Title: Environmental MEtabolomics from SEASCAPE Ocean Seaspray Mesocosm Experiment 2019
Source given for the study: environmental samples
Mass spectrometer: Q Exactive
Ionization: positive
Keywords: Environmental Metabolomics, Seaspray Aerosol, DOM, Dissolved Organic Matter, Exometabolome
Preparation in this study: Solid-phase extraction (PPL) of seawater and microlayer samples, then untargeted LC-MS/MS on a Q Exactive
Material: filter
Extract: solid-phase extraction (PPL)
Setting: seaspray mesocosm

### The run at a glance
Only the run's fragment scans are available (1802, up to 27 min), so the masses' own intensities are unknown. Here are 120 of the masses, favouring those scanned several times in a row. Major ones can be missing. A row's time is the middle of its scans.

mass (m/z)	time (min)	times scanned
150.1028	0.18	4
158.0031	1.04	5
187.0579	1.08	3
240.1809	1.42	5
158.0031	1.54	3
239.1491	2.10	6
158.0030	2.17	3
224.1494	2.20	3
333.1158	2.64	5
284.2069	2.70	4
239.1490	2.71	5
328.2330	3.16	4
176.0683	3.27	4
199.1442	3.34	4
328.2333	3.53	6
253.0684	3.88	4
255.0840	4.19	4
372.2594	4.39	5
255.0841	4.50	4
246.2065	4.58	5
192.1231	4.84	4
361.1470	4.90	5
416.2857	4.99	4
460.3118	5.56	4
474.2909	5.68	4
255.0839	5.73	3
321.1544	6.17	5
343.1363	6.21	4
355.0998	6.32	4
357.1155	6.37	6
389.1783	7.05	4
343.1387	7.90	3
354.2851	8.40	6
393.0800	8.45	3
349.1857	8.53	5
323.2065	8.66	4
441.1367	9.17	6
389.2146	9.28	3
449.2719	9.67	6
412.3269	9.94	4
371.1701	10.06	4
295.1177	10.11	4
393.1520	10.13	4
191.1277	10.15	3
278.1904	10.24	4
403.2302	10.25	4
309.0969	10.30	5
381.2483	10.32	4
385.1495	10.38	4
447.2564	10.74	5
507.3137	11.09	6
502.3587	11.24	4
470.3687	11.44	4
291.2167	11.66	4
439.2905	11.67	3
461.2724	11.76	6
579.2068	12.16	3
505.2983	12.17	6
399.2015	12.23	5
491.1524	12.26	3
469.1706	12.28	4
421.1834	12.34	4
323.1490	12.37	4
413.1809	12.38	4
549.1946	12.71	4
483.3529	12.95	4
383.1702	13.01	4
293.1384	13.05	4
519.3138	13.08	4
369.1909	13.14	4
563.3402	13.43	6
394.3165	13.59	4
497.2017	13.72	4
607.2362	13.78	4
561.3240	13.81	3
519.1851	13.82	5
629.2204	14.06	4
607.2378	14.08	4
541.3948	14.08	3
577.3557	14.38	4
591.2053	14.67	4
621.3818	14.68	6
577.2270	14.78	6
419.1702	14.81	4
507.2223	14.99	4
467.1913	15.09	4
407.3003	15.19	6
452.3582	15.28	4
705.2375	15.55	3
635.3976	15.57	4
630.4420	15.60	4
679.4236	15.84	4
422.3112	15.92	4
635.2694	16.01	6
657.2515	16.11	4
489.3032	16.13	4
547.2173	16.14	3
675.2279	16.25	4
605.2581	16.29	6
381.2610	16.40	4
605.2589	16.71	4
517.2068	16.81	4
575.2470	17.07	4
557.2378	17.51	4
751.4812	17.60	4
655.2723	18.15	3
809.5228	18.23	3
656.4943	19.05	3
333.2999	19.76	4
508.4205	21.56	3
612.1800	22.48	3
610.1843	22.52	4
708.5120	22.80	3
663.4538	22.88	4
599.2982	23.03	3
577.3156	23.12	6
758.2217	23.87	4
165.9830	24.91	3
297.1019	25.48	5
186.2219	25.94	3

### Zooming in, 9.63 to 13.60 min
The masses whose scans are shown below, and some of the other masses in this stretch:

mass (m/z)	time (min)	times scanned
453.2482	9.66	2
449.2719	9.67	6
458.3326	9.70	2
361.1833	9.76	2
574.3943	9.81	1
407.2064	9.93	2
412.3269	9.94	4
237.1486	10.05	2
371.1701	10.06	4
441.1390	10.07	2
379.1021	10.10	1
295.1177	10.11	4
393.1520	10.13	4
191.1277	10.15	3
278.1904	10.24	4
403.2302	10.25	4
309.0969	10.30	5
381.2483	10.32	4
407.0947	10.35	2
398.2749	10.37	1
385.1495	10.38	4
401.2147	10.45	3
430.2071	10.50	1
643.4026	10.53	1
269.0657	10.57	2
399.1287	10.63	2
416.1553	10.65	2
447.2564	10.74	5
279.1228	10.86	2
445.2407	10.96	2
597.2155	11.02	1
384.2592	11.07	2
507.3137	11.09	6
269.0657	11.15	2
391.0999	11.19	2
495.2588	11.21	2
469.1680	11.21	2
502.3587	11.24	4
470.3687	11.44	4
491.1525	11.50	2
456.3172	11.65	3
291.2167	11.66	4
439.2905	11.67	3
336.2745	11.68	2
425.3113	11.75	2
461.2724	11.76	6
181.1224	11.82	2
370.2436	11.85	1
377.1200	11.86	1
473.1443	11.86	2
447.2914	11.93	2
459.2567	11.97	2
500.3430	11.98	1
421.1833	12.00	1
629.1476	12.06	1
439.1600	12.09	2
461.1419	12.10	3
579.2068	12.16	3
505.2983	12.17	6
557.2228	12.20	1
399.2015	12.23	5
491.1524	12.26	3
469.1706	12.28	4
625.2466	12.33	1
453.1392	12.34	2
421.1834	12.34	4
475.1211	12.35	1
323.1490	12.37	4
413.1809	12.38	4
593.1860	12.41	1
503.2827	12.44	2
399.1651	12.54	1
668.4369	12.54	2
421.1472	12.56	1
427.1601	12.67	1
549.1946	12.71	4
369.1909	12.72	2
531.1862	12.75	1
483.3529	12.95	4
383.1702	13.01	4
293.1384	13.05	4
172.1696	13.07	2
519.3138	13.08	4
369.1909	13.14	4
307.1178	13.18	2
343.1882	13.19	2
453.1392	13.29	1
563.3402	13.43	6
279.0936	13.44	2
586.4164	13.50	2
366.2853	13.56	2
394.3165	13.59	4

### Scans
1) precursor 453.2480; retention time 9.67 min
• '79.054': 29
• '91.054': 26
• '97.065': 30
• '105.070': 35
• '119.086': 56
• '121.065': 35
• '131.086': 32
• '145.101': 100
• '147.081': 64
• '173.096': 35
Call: Ion formula C24H37O8+; adduct and structure open.
Fragment ions: 79.054 = C6H7+; 91.054 = C7H7+; 97.065 = C6H9O+; 105.070 = C8H9+; 119.086 = C9H11+; 121.065 = C8H9O+; 131.086 = C10H11+; 145.101 = C11H13+; 147.081 = C10H11O+; 173.096 = C12H13O+

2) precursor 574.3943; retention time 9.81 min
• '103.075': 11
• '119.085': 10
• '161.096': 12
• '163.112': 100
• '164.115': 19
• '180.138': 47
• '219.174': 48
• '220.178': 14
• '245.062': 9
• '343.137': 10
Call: By mass alone: 163.112 C11H15O+, 161.096 C11H13O+, 119.085 C9H11+, 103.075 C5H11O2+.

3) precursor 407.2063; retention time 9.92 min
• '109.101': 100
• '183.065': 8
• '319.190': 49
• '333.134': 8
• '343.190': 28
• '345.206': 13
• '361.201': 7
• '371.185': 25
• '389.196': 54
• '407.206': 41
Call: C22H31O7+; most likely C22H30O7 as [M+H]+. No structure assigned.
Fragment ions: 109.101 = C8H13+; 183.065 = C9H11O4+; 319.190 = C19H27O4+ loss of C3H4O3; 333.134 = C18H21O6+ loss of C4H10O; 343.190 = C21H27O4+ loss of CH2O2 + H2O; 345.206 = C21H29O4+ loss of CH2O3; 361.201 = C21H29O5+ loss of CH2O2; 371.185 = C22H27O5+ loss of 2 H2O; 389.196 = C22H29O6+ loss of H2O; 407.206 = C22H31O7+ (precursor)

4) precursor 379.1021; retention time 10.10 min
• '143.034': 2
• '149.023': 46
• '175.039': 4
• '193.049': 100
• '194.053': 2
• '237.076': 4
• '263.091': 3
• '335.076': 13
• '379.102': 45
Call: Ion formula probably C18H19O9+.
Fragment ions: 149.023 = C8H5O3+; 175.039 = C10H7O3+; 193.049 = C10H9O4+; 237.076 = C12H13O5+; 335.076 = C16H15O8+ loss of C2H4O; 379.102 = C18H19O9+ (precursor)

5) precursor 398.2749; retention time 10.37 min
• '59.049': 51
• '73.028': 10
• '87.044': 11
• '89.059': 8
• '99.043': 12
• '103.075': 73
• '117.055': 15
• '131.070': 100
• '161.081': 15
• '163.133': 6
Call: C18H40NO8+; most likely C18H36O8 as [M+NH4]+. No structure assigned.
Fragment ions: 59.049 = C3H7O+; 73.028 = C3H5O2+; 87.044 = C4H7O2+; 89.059 = C4H9O2+; 99.043 = C5H7O2+; 103.075 = C5H11O2+; 117.055 = C5H9O3+; 131.070 = C6H11O3+; 161.081 = C7H13O4+; 163.133 = C8H19O3+

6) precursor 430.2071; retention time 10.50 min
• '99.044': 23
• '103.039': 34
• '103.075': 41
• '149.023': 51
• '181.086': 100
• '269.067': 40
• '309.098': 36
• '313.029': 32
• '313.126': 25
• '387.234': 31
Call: By mass alone: 149.023 C8H5O3+, 103.075 C5H11O2+, 103.039 C4H7O3+, 99.044 C5H7O2+. Possible markers: 149.023 (phthalate).

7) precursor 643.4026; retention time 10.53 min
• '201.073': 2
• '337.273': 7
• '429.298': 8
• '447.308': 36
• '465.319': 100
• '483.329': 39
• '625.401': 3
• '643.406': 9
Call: Unknown.

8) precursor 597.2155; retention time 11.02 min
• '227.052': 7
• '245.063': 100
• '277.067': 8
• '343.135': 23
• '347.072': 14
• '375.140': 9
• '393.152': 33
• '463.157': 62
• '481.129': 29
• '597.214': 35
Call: C26H38NaO14+; most likely C26H38O14 as [M+Na]+. No structure assigned.
Fragment ions: 227.052 = C8H12NaO6+; 245.063 = C8H14NaO7+; 343.135 = C14H24NaO8+; 375.140 = C18H24NaO7+; 393.152 = C18H26NaO8+; 463.157 = C21H28NaO10+; 597.214 = C26H38NaO14+ (precursor)

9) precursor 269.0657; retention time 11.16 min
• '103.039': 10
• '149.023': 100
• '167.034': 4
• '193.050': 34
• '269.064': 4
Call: Ion formula C12H13O7+; adduct and structure open.
Fragment ions: 103.039 = C4H7O3+; 149.023 = C8H5O3+; 167.034 = C8H7O4+; 193.050 = C10H9O4+ loss of C2H4O3; 269.064 = C12H13O7+ (precursor)

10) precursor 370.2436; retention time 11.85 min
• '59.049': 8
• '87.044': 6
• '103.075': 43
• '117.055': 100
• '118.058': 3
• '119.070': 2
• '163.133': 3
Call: C16H36NO8+; most likely C16H32O8 as [M+NH4]+. No structure assigned.
Fragment ions: 59.049 = C3H7O+; 87.044 = C4H7O2+; 103.075 = C5H11O2+; 117.055 = C5H9O3+

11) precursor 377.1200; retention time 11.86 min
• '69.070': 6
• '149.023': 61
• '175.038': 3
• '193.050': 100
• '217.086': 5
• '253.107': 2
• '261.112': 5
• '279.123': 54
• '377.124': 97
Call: By mass alone: 69.070 C5H9+. Ranked ion formulas (unconfirmed): C15H25N2O5S2+ 0.32; C20H19F2O5+ 0.18; C17H22NaO8+ 0.15.

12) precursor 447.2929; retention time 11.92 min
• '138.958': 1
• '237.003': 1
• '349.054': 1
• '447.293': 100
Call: Ion formula C21H44NaO8+; adduct and structure open. Another ion of the same compound would help confirm this.

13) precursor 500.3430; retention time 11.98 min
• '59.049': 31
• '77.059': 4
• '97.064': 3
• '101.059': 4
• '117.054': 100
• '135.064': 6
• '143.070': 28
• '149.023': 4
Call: C23H50NO10+; most likely C23H46O10 as [M+NH4]+. No structure assigned. Another ion of the same compound would help confirm this.
Fragment ions: 59.049 = C3H7O+; 117.054 = C5H9O3+; 135.064 = C5H11O4+; 143.070 = C7H11O3+

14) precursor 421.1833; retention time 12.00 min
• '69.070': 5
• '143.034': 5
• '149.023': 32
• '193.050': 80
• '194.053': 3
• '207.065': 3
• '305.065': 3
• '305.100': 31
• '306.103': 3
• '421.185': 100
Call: C20H30NaO8+; most likely C20H30O8 as [M+Na]+. No structure assigned. Likely class: Benzene and substituted derivatives.
Candidates for C20H30O8 [M+Na]+, with the chance of each: bis[2-(2-ethoxyethoxy)ethyl] benzene-1,2-dicarboxylate, CCOCCOCCOC(=O)c1ccccc1C(=O)OCCOCCOCC, p=17%; bis[2-(2-ethoxyethoxy)ethyl] benzene-1,3-dicarboxylate, CCOCCOCCOC(=O)c1cccc(C(=O)OCCOCCOCC)c1, p=9%; bis[2-(2-ethoxyethoxy)ethyl] benzene-1,4-dicarboxylate, CCOCCOCCOC(=O)c1ccc(C(=O)OCCOCCOCC)cc1, p=8%; bis[1-(1-ethoxyethoxy)ethyl] benzene-1,4-dicarboxylate, CCOC(C)OC(C)OC(=O)c1ccc(C(=O)OC(C)OC(C)OCC)cc1, p=5%; bis[2,2-bis(hydroxymethyl)butyl] benzene-1,4-dicarboxylate, CCC(CO)(CO)COC(=O)c1ccc(C(=O)OCC(CC)(CO)CO)cc1, p=4%; none of these, p=57%
Fragment ions: 69.070 = C5H9+; 143.034 = C6H7O4+; 149.023 = C8H5O3+; 193.050 = C10H9O4+; 305.100 = C14H18NaO6+; 421.185 = C20H30NaO8+ (precursor)

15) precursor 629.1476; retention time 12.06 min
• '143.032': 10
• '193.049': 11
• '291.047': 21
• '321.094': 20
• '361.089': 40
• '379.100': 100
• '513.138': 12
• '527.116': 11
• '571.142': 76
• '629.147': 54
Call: Ion formula probably C28H30NaO15+.
Fragment ions: 143.032 = C4H8NaO4+; 193.049 = C10H9O4+; 291.047 = C12H12NaO7+; 321.094 = C14H18NaO7+; 361.089 = C16H18NaO8+; 379.100 = C16H20NaO9+; 527.116 = C24H24NaO12+; 571.142 = C26H28NaO13+ loss of C2H2O2; 629.147 = C28H30NaO15+ (precursor)

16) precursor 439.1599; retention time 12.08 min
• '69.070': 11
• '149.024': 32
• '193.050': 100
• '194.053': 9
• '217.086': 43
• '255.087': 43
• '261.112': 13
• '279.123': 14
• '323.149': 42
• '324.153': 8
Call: C21H27O10+; most likely C21H26O10 as [M+H]+. No structure assigned.
Fragment ions: 69.070 = C5H9+; 149.024 = C8H5O3+; 193.050 = C10H9O4+; 217.086 = C13H13O3+; 255.087 = C12H15O6+; 261.112 = C15H17O4+; 279.123 = C15H19O5+; 323.149 = C17H23O6+

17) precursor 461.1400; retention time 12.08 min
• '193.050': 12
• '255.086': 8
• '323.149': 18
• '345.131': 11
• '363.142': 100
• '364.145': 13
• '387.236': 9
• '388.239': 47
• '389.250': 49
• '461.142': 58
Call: Elutes with scan 16, and together they fit one molecule, C21H26O10, as [M+H]+ there and [M+Na]+ here. That would make the ion C21H26NaO10+.
Fragment ions: 193.050 = C10H9O4+; 255.086 = C12H15O6+; 323.149 = C17H23O6+; 345.131 = C17H22NaO6+; 363.142 = C17H24NaO7+ loss of C4H2O3; 461.142 = C21H26NaO10+ (precursor)

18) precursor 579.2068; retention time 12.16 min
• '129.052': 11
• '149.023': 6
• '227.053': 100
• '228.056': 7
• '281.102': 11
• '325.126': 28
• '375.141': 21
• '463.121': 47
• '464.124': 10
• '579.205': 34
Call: Ion formula probably C26H36NaO13+. This scan alone may not settle the call.
Fragment ions: 129.052 = C4H10NaO3+; 149.023 = C8H5O3+; 227.053 = C8H12NaO6+; 281.102 = C14H17O6+; 325.126 = C14H22NaO7+; 375.141 = C18H24NaO7+; 463.121 = C20H24NaO11+; 579.205 = C26H36NaO13+ (precursor)

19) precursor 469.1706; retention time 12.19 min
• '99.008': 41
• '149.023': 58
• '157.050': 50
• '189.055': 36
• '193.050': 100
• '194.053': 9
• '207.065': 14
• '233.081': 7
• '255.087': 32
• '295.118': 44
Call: C22H29O11+; most likely C22H28O11 as [M+H]+. No structure assigned.
Fragment ions: 99.008 = C4H3O3+; 149.023 = C8H5O3+; 157.050 = C7H9O4+; 189.055 = C11H9O3+; 193.050 = C10H9O4+; 207.065 = C11H11O4+; 233.081 = C13H13O4+; 255.087 = C12H15O6+; 295.118 = C15H19O6+

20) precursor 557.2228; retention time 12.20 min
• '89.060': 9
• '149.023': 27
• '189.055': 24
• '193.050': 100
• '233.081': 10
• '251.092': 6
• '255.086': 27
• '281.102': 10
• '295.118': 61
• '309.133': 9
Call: C26H37O13+; most likely C26H36O13 as [M+H]+. No structure assigned. Another ion of the same compound would help confirm this.
Fragment ions: 89.060 = C4H9O2+; 149.023 = C8H5O3+; 189.055 = C11H9O3+; 193.050 = C10H9O4+; 233.081 = C13H13O4+; 251.092 = C13H15O5+; 255.086 = C12H15O6+; 281.102 = C14H17O6+; 295.118 = C15H19O6+; 309.133 = C16H21O6+

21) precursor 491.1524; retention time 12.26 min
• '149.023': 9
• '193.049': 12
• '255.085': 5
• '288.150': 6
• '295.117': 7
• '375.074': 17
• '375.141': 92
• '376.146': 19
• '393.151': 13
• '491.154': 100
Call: Comes out with scan 19, and together they fit one molecule, C22H28O11, as [M+H]+ there and [M+Na]+ here. So this ion is probably C22H28NaO11+.
Fragment ions: 149.023 = C8H5O3+; 193.049 = C10H9O4+; 295.117 = C15H19O6+; 375.141 = C18H24NaO7+; 393.151 = C18H26NaO8+ loss of C4H2O3; 491.154 = C22H28NaO11+ (precursor)

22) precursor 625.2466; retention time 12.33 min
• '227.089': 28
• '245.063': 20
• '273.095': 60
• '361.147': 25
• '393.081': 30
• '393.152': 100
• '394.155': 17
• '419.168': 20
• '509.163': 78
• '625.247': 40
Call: C28H42NaO14+; most likely C28H42O14 as [M+Na]+. No structure assigned.
Fragment ions: 227.089 = C9H16NaO5+; 245.063 = C8H14NaO7+; 273.095 = C10H18NaO7+; 361.147 = C14H26NaO9+; 393.152 = C18H26NaO8+; 419.168 = C20H28NaO8+; 509.163 = C22H30NaO12+; 625.247 = C28H42NaO14+ (precursor)

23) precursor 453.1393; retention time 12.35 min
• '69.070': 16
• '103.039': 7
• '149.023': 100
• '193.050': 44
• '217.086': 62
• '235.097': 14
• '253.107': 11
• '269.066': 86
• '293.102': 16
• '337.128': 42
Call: Ion formula probably C21H25O11+.
Fragment ions: 69.070 = C5H9+; 103.039 = C4H7O3+; 149.023 = C8H5O3+; 193.050 = C10H9O4+; 217.086 = C13H13O3+; 235.097 = C13H15O4+; 253.107 = C13H17O5+; 269.066 = C12H13O7+; 293.102 = C15H17O6+; 337.128 = C17H21O7+

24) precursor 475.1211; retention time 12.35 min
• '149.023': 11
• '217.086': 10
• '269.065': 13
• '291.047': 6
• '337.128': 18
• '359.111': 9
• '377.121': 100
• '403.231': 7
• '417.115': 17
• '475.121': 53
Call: C21H24NaO11+; most likely C21H24O11 as [M+Na]+. No structure assigned.
Fragment ions: 149.023 = C8H5O3+; 217.086 = C13H13O3+; 269.065 = C12H13O7+; 291.047 = C12H12NaO7+; 337.128 = C17H21O7+; 359.111 = C17H20NaO7+; 377.121 = C17H22NaO8+ loss of C4H2O3; 417.115 = C19H22NaO9+ loss of C2H2O2; 475.121 = C21H24NaO11+ (precursor)

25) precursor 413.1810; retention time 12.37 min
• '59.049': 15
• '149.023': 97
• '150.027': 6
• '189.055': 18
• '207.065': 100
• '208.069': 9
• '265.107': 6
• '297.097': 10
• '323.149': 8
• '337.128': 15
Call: C20H29O9+; most likely C20H28O9 as [M+H]+. No structure assigned.
Fragment ions: 59.049 = C3H7O+; 149.023 = C8H5O3+; 189.055 = C11H9O3+; 207.065 = C11H11O4+; 265.107 = C14H17O5+; 297.097 = C14H17O7+; 323.149 = C17H23O6+ loss of C3H6O3; 337.128 = C17H21O7+ loss of C3H8O2

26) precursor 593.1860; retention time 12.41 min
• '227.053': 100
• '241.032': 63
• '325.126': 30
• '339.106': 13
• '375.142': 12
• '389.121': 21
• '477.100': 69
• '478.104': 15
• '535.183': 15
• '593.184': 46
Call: Ion formula probably C28H33O14+. Another ion of the same compound would help confirm this.

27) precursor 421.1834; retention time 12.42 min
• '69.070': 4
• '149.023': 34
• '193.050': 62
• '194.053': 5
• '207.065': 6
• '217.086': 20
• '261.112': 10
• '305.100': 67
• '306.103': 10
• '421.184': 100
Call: C20H30NaO8+; most likely C20H30O8 as [M+Na]+. No structure assigned. Likely class: Benzene and substituted derivatives.
Candidates for C20H30O8 [M+Na]+, with the chance of each: bis[2-(2-ethoxyethoxy)ethyl] benzene-1,2-dicarboxylate, CCOCCOCCOC(=O)c1ccccc1C(=O)OCCOCCOCC, p=17%; bis[2-(2-ethoxyethoxy)ethyl] benzene-1,3-dicarboxylate, CCOCCOCCOC(=O)c1cccc(C(=O)OCCOCCOCC)c1, p=9%; bis[2-(2-ethoxyethoxy)ethyl] benzene-1,4-dicarboxylate, CCOCCOCCOC(=O)c1ccc(C(=O)OCCOCCOCC)cc1, p=8%; bis[1-(1-ethoxyethoxy)ethyl] benzene-1,4-dicarboxylate, CCOC(C)OC(C)OC(=O)c1ccc(C(=O)OC(C)OC(C)OCC)cc1, p=5%; bis[2,2-bis(hydroxymethyl)butyl] benzene-1,4-dicarboxylate, CCC(CO)(CO)COC(=O)c1ccc(C(=O)OCC(CC)(CO)CO)cc1, p=4%; none of these, p=57%
Fragment ions: 69.070 = C5H9+; 149.023 = C8H5O3+; 193.050 = C10H9O4+; 207.065 = C11H11O4+; 217.086 = C13H13O3+; 261.112 = C15H17O4+; 305.100 = C14H18NaO6+; 421.184 = C20H30NaO8+ (precursor)

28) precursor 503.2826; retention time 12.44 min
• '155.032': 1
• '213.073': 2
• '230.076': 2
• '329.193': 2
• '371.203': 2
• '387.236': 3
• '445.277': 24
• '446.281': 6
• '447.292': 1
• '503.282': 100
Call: Ion formula probably C23H44NaO10+.
Fragment ions: 155.032 = C5H8NaO4+; 213.073 = C8H14NaO5+; 329.193 = C15H30NaO6+; 371.203 = C17H32NaO7+; 387.236 = C18H36NaO7+; 445.277 = C21H42NaO8+ loss of C2H2O2; 447.292 = C21H44NaO8+ loss of C2O2; 503.282 = C23H44NaO10+ (precursor)

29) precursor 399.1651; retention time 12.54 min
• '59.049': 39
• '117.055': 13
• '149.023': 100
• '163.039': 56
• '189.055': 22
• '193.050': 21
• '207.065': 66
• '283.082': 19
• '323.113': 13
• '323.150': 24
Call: Ion formula probably C19H27O9+.
Fragment ions: 59.049 = C3H7O+; 117.055 = C5H9O3+; 149.023 = C8H5O3+; 163.039 = C9H7O3+; 189.055 = C11H9O3+; 193.050 = C10H9O4+; 207.065 = C11H11O4+; 283.082 = C13H15O7+; 323.113 = C16H19O7+ loss of C3H8O2

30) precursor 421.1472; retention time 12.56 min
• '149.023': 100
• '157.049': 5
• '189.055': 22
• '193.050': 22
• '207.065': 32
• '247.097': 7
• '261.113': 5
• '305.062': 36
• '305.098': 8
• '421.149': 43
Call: Ion formula probably C19H26NaO9+. This scan alone may not settle the call.
Fragment ions: 149.023 = C8H5O3+; 157.049 = C7H9O4+; 189.055 = C11H9O3+; 193.050 = C10H9O4+; 207.065 = C11H11O4+; 247.097 = C14H15O4+; 261.113 = C15H17O4+; 421.149 = C19H26NaO9+ (precursor)

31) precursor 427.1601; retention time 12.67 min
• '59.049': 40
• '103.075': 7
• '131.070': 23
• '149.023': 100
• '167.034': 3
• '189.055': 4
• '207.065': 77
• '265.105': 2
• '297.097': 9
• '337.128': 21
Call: C20H27O10+; most likely C20H26O10 as [M+H]+. No structure assigned.
Candidates for C20H26O10 [M+H]+, with the chance of each: CC(C)(OC(=O)c1ccc(C(=O)OC(C)(C)C(=O)OCCO)cc1)C(=O)OCCO, p=5%; COC(=O)C1=C(OC)C(C(=O)OC)C2(C)C(C(=O)OC)=C(OC)C(C(=O)OC)C12C, p=5%; none of these, p=90%
Fragment ions: 59.049 = C3H7O+; 103.075 = C5H11O2+; 131.070 = C6H11O3+; 149.023 = C8H5O3+; 189.055 = C11H9O3+; 207.065 = C11H11O4+; 297.097 = C14H17O7+; 337.128 = C17H21O7+ loss of C3H6O3

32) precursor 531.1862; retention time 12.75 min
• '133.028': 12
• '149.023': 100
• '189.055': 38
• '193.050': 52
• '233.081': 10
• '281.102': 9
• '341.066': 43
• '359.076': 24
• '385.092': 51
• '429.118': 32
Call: Ion formula probably C27H31O11+.
Fragment ions: 133.028 = C8H5O2+; 149.023 = C8H5O3+; 189.055 = C11H9O3+; 193.050 = C10H9O4+; 233.081 = C13H13O4+; 281.102 = C14H17O6+; 341.066 = C18H13O7+; 359.076 = C18H15O8+; 385.092 = C20H17O8+; 429.118 = C22H21O9+

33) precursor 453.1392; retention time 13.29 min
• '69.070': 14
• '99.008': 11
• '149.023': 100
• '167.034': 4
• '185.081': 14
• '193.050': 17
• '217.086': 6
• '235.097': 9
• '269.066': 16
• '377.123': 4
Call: Ion formula probably C21H25O11+.
Fragment ions: 69.070 = C5H9+; 99.008 = C4H3O3+; 149.023 = C8H5O3+; 167.034 = C8H7O4+; 185.081 = C9H13O4+; 193.050 = C10H9O4+; 217.086 = C13H13O3+; 235.097 = C13H15O4+; 269.066 = C12H13O7+

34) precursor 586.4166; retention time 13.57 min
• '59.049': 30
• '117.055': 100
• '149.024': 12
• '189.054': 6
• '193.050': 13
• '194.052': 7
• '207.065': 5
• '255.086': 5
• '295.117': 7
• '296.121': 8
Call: C28H60NO11+; most likely C28H56O11 as [M+NH4]+. No structure assigned.
Fragment ions: 59.049 = C3H7O+; 117.055 = C5H9O3+; 149.024 = C8H5O3+; 189.054 = C11H9O3+; 193.050 = C10H9O4+; 207.065 = C11H11O4+; 255.086 = C12H15O6+; 295.117 = C15H19O6+

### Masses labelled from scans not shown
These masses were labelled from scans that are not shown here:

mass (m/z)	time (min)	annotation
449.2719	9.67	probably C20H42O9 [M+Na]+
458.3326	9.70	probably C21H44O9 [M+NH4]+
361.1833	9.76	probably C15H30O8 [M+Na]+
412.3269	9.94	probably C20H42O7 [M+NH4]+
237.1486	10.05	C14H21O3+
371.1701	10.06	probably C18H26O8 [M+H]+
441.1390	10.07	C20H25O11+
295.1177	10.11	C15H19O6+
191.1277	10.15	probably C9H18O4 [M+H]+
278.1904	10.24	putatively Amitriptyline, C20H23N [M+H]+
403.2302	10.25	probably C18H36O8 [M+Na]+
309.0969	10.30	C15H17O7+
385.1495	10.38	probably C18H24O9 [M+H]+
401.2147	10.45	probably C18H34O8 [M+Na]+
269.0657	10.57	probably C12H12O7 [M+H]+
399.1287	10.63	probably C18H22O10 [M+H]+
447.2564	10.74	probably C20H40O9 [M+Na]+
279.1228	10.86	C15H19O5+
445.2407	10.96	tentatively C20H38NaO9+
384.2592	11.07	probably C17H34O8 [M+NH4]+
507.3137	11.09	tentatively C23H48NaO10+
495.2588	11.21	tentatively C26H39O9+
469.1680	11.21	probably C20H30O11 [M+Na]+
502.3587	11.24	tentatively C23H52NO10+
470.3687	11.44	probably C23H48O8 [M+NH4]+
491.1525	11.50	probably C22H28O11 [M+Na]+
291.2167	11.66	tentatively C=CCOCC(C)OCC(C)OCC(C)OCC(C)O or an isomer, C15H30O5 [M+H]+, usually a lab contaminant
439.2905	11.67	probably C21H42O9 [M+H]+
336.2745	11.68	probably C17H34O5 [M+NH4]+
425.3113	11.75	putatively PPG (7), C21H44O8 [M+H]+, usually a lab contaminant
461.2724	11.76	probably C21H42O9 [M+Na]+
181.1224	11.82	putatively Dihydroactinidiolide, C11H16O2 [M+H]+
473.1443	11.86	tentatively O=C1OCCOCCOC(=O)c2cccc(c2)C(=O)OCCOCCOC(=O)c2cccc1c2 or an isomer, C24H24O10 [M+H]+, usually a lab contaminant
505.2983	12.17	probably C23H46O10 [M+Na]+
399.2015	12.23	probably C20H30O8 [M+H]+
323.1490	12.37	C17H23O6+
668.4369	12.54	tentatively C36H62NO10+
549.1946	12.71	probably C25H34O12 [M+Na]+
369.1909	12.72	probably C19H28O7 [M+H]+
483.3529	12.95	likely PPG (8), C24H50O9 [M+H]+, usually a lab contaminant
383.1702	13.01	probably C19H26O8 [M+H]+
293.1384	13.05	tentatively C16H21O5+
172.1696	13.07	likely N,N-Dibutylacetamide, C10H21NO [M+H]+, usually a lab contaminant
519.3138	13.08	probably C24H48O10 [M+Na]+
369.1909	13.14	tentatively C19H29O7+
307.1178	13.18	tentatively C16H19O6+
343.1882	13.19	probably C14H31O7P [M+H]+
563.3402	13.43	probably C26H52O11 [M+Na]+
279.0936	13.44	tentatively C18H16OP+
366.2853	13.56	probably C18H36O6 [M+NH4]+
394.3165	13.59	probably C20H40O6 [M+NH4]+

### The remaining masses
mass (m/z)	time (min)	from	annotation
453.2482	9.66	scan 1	C24H37O8+
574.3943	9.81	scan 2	unknown
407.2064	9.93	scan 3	probably C22H30O7 [M+H]+
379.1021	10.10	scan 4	tentatively C18H19O9+
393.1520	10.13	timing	probably [M+Na]+ of the molecule that gives 371.1701 (C18H26O8)
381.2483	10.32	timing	probably [M+H]+ of the molecule that gives 398.2749 (C18H36O8)
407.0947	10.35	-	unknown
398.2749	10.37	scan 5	probably C18H36O8 [M+NH4]+
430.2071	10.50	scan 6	unknown
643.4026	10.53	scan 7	unknown
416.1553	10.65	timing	probably [M+NH4]+ of the molecule that gives 399.1287 (C18H22O10)
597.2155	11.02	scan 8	probably C26H38O14 [M+Na]+
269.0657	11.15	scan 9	C12H13O7+
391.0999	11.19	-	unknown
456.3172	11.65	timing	probably [M+NH4]+ of the molecule that gives 439.2905 (C21H42O9)
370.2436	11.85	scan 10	probably C16H32O8 [M+NH4]+
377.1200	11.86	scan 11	unknown
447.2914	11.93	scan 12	probably C21H44NaO8+
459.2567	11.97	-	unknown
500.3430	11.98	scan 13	probably C23H46O10 [M+NH4]+
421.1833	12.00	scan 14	probably C20H30O8 [M+Na]+
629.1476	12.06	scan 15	tentatively C28H30NaO15+
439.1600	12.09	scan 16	probably C21H26O10 [M+H]+
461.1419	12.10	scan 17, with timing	probably [M+Na]+ of the molecule that gives 439.1600 (C21H26O10)
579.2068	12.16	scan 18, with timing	probably [M+Na]+ of the molecule that gives 557.2228 (C26H36O13)
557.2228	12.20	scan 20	probably C26H36O13 [M+H]+
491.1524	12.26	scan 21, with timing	probably [M+Na]+ of the molecule that gives 469.1706 (C22H28O11)
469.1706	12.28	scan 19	probably C22H28O11 [M+H]+
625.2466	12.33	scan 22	probably C28H42O14 [M+Na]+
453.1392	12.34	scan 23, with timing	probably [M+H]+ of the molecule that gives 475.1211 (C21H24O11)
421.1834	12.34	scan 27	probably C20H30O8 [M+Na]+
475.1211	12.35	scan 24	probably C21H24O11 [M+Na]+
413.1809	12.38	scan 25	probably C20H28O9 [M+H]+
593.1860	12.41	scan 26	tentatively C28H33O14+
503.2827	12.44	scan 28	tentatively C23H44NaO10+
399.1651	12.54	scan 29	tentatively C19H27O9+
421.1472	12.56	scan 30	tentatively C19H26NaO9+
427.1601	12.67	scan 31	probably C20H26O10 [M+H]+
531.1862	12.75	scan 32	tentatively C27H31O11+
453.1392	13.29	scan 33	tentatively C21H25O11+
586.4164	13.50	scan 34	probably C28H56O11 [M+NH4]+

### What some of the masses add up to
- At 10.06 min, 2 masses probably come from one molecule, C18H26O8: 371.1701 [M+H]+ and 393.1520 [M+Na]+.
- At 10.37 min, 2 masses probably come from one molecule, C18H36O8: 398.2749 [M+NH4]+ and 381.2483 [M+H]+.
- At 10.63 min, 2 masses probably come from one molecule, C18H22O10: 399.1287 [M+H]+ and 416.1553 [M+NH4]+.
- At 11.67 min, 2 masses probably come from one molecule, C21H42O9: 439.2905 [M+H]+ and 456.3172 [M+NH4]+.
- At 12.09 min, 2 masses probably come from one molecule, C21H26O10: 439.1600 [M+H]+ and 461.1419 [M+Na]+.
- At 12.20 min, 2 masses probably come from one molecule, C26H36O13: 557.2228 [M+H]+ and 579.2068 [M+Na]+.
- At 12.28 min, 2 masses probably come from one molecule, C22H28O11: 469.1706 [M+H]+ and 491.1524 [M+Na]+.
- At 12.35 min, 2 masses probably come from one molecule, C21H24O11: 475.1211 [M+Na]+ and 453.1392 [M+H]+.